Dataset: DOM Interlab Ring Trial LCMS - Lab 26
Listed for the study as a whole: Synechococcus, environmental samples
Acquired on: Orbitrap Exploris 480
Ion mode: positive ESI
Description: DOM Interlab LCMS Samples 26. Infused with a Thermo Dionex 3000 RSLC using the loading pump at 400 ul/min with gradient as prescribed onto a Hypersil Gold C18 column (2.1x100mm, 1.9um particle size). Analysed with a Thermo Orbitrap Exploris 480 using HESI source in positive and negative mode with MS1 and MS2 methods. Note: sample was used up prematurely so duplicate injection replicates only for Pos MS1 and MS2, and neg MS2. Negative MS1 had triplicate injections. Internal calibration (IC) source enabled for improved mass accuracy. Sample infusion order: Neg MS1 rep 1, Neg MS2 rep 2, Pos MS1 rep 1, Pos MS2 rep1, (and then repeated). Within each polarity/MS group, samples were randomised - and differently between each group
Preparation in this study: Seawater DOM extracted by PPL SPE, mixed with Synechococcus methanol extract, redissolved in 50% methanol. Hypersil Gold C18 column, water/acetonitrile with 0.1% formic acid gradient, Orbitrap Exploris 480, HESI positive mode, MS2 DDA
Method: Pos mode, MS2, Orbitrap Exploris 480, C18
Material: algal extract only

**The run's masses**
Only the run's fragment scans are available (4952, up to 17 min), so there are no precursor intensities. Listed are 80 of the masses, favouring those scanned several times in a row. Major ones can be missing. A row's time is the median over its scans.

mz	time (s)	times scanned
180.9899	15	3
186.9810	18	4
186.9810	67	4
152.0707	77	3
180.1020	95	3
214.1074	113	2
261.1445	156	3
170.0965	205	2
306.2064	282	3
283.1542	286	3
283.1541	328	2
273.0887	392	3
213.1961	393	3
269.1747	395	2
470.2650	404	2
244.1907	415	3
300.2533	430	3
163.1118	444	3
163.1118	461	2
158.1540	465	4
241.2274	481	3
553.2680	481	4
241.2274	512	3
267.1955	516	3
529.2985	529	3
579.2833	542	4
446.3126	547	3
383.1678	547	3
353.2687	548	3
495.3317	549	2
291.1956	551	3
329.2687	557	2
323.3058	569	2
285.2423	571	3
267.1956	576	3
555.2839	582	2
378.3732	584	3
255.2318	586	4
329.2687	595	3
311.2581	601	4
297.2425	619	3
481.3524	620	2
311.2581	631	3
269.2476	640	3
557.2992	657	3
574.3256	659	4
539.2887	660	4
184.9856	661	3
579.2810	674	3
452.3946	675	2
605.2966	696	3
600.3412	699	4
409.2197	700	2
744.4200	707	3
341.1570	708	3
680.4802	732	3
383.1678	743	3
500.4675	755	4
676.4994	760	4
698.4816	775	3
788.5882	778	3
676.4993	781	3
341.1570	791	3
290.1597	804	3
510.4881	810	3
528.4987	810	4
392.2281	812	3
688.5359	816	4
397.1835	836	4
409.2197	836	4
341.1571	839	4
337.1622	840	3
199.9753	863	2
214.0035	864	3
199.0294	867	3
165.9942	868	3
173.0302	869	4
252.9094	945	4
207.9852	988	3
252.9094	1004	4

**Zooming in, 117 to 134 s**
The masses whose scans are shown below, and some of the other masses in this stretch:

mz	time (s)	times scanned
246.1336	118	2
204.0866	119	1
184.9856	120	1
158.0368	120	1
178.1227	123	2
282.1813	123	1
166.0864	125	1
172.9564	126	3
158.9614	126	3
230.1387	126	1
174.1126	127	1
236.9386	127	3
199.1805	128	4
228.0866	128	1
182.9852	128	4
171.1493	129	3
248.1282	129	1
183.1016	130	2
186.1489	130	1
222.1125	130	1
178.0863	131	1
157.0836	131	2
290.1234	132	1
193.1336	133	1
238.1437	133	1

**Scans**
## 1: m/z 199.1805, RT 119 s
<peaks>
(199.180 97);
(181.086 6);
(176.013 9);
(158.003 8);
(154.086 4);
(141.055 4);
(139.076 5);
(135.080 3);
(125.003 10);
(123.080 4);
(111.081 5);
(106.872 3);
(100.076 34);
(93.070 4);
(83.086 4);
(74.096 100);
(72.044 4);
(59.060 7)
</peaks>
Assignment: Ion C11H23N2O+, likely [M+H]+ of C11H22N2O; structure open. Class: Organic carbonic acids and derivatives.
Peak formulas, by exact mass: 59.060 C2H7N2+; 72.044 C3H6NO+; 74.096 C4H12N+; 100.076 C5H10NO+; 111.081 C7H11O+; 199.180 C11H23N2O+ precursor
Ranked candidates for C11H22N2O [M+H]+: 3-cyclohexyl-1,1-diethylurea, CCN(CC)C(=O)NC1CCCCC1 (0.46); not listed (0.54)

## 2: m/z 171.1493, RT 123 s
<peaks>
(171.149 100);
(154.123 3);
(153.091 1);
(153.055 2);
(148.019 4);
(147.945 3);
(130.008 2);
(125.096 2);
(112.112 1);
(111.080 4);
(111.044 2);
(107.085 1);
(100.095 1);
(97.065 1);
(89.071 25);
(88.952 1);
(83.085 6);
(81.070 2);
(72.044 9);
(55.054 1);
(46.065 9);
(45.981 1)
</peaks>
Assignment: Ion C9H19N2O+, likely [M+H]+ of C9H18N2O; structure open.
Peak formulas, by exact mass: 46.065 C2H8N+; 55.054 C4H7+; 72.044 C3H6NO+; 81.070 C6H9+; 83.085 C6H11+; 89.071 C3H9N2O+; 97.065 C6H9O+; 107.085 C8H11+; 111.080 C7H11O+; 112.112 C7H14N+; 125.096 C8H13O+; 154.123 C9H16NO+; 171.149 C9H19N2O+ precursor
Ranked candidates for C9H18N2O [M+H]+: 3-Cyclohexyl-1,1-dimethylurea, CN(C)C(=O)NC1CCCCC1 (0.44); not listed (0.56)

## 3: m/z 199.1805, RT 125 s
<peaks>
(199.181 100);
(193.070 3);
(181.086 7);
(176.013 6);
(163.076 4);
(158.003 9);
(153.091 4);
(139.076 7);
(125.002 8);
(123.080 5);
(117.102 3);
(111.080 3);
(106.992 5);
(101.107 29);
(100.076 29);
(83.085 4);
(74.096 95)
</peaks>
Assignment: Ion C11H23N2O+, likely [M+H]+ of C11H22N2O; structure open. Class: Organic carbonic acids and derivatives.
Peak formulas, by exact mass: 74.096 C4H12N+; 83.085 C6H11+; 100.076 C5H10NO+; 101.107 C5H13N2+; 199.181 C11H23N2O+ precursor
Ranked candidates for C11H22N2O [M+H]+: 3-cyclohexyl-1,1-diethylurea, CCN(CC)C(=O)NC1CCCCC1 (0.46); not listed (0.54)

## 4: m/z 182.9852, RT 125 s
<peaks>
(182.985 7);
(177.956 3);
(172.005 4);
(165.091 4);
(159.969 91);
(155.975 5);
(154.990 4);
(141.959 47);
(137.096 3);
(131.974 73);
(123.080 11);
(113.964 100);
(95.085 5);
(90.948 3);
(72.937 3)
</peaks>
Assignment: Reads as inorganic or metal-containing ion.

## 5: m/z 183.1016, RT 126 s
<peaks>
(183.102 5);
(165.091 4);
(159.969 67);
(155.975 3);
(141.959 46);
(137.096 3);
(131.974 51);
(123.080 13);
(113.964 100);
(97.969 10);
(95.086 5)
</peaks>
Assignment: Best ion formula, uncertain: C10H15O3+. This spectrum alone may not be enough to confirm it. Some main peaks are unassigned, so the spectrum may be mixed.

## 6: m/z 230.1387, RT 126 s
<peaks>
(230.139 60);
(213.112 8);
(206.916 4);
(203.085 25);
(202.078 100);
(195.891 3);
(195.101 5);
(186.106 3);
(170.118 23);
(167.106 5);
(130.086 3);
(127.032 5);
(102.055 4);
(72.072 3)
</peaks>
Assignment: Best ion formula, uncertain: C11H20NO4+. Some main peaks are unassigned, so the spectrum may be mixed.

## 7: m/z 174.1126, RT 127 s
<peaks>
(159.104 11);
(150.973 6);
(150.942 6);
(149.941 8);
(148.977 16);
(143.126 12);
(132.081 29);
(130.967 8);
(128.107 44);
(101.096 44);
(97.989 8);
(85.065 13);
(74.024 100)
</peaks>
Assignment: Best ion formula, uncertain: C8H16NO3+. This spectrum alone may not be enough to confirm it.
Peak formulas, by exact mass: 74.024 C2H4NO2+; 85.065 C5H9O+; 101.096 C6H13O+; 128.107 C7H14NO+
Ranked candidates for C8H15NO3 [M+H]+: 2-amino-4-oxooctanoic acid, CCCCC(=O)CC(N)C(=O)O (0.17); CC(C)CC(=O)CC(N)C(=O)O (in silico) (0.04); not listed (0.79)

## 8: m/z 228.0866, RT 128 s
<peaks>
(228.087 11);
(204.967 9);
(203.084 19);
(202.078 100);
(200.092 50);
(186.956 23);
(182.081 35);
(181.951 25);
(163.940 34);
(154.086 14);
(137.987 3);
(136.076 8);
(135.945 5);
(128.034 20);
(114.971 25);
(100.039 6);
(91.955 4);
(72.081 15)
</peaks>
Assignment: Best ion formula, uncertain: C10H14NO5+. This spectrum alone may not be enough to confirm it. Some main peaks are unassigned, so the spectrum may be mixed.

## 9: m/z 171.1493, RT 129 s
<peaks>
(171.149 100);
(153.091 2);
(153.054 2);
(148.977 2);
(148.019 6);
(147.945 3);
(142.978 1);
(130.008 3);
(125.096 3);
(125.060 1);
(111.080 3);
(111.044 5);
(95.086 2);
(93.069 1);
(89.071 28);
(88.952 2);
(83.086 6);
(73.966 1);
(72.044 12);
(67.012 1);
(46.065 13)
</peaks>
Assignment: Ion C9H19N2O+, likely [M+H]+ of C9H18N2O; structure open.
Peak formulas, by exact mass: 46.065 C2H8N+; 72.044 C3H6NO+; 83.086 C6H11+; 89.071 C3H9N2O+; 93.069 C7H9+; 95.086 C7H11+; 111.080 C7H11O+; 125.096 C8H13O+; 171.149 C9H19N2O+ precursor
Ranked candidates for C9H18N2O [M+H]+: 3-Cyclohexyl-1,1-dimethylurea, CN(C)C(=O)NC1CCCCC1 (0.45); not listed (0.55)

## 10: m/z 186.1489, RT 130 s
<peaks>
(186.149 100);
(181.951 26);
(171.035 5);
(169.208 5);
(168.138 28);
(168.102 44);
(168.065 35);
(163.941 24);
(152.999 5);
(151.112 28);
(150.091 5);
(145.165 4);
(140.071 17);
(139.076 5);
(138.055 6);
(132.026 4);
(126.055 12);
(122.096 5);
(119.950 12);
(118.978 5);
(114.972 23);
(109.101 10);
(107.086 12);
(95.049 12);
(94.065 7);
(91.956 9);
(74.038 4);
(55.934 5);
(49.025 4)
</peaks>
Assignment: Composition C10H20NO2+; not identified further.

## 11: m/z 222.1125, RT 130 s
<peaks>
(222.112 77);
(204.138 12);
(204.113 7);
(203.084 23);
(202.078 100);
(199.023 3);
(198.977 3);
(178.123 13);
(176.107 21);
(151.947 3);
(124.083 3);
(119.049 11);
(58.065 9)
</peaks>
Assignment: Best ion formula, uncertain: C12H16NO3+. This spectrum alone may not be enough to confirm it.

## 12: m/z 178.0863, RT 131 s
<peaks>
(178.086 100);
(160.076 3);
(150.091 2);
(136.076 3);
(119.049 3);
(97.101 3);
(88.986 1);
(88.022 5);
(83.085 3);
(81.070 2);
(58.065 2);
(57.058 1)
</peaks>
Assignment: Composition C10H12NO2+; not identified further.
Peak formulas, by exact mass: 58.065 C3H8N+; 81.070 C6H9+; 119.049 C8H7O+; 136.076 C8H10NO+; 150.091 C9H12NO+; 160.076 C10H10NO+; 178.086 C10H12NO2+ precursor

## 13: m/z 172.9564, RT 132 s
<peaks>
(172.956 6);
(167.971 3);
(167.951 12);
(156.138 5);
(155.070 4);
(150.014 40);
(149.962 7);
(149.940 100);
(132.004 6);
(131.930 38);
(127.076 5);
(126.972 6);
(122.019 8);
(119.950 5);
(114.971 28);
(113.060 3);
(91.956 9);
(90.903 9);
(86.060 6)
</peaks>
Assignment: Reads as inorganic or metal-containing ion.

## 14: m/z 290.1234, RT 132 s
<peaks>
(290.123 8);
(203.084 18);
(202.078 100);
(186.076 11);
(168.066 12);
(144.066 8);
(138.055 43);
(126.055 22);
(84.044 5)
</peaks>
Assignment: Ion C12H20NO7+, likely [M+H]+ of C12H19NO7; structure open. Some main peaks are unassigned, so the spectrum may be mixed.

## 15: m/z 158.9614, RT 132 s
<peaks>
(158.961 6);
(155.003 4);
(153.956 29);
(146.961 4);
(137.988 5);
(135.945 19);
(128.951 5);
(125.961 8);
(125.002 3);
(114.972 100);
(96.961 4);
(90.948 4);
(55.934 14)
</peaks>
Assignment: Reads as salt cluster ion.

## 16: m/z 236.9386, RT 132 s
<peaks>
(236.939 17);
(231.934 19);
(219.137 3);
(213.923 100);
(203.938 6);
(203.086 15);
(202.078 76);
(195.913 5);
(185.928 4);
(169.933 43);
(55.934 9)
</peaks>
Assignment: Reads as inorganic or metal-containing ion.

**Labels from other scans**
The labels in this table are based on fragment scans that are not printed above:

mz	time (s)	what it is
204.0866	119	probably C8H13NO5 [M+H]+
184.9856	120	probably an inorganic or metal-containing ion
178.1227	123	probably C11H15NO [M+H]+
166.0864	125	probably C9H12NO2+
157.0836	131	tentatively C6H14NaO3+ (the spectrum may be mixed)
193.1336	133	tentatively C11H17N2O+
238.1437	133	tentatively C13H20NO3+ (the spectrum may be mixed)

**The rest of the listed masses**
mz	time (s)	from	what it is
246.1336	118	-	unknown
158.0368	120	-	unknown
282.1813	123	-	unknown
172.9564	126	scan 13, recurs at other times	probably an inorganic or metal-containing ion (perhaps background, or a peak's tail)
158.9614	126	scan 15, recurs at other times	probably a salt cluster ion (perhaps background, or a peak's tail)
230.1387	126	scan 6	tentatively C11H20NO4+ (the spectrum may be mixed)
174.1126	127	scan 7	tentatively C8H16NO3+
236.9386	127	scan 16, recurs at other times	probably an inorganic or metal-containing ion (perhaps background, or a peak's tail)
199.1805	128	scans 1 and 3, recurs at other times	probably C11H22N2O [M+H]+ (perhaps background, or a peak's tail)
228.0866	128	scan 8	tentatively C10H14NO5+ (the spectrum may be mixed)
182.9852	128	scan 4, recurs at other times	probably an inorganic or metal-containing ion (perhaps background, or a peak's tail)
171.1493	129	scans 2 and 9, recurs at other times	probably C9H18N2O [M+H]+ (perhaps background, or a peak's tail)
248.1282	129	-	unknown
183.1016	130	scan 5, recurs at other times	tentatively C10H15O3+ (the spectrum may be mixed) (perhaps background, or a peak's tail)
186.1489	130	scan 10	probably C10H20NO2+
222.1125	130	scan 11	tentatively C12H16NO3+
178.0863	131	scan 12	C10H12NO2+
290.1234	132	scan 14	probably C12H19NO7 [M+H]+ (the spectrum may be mixed)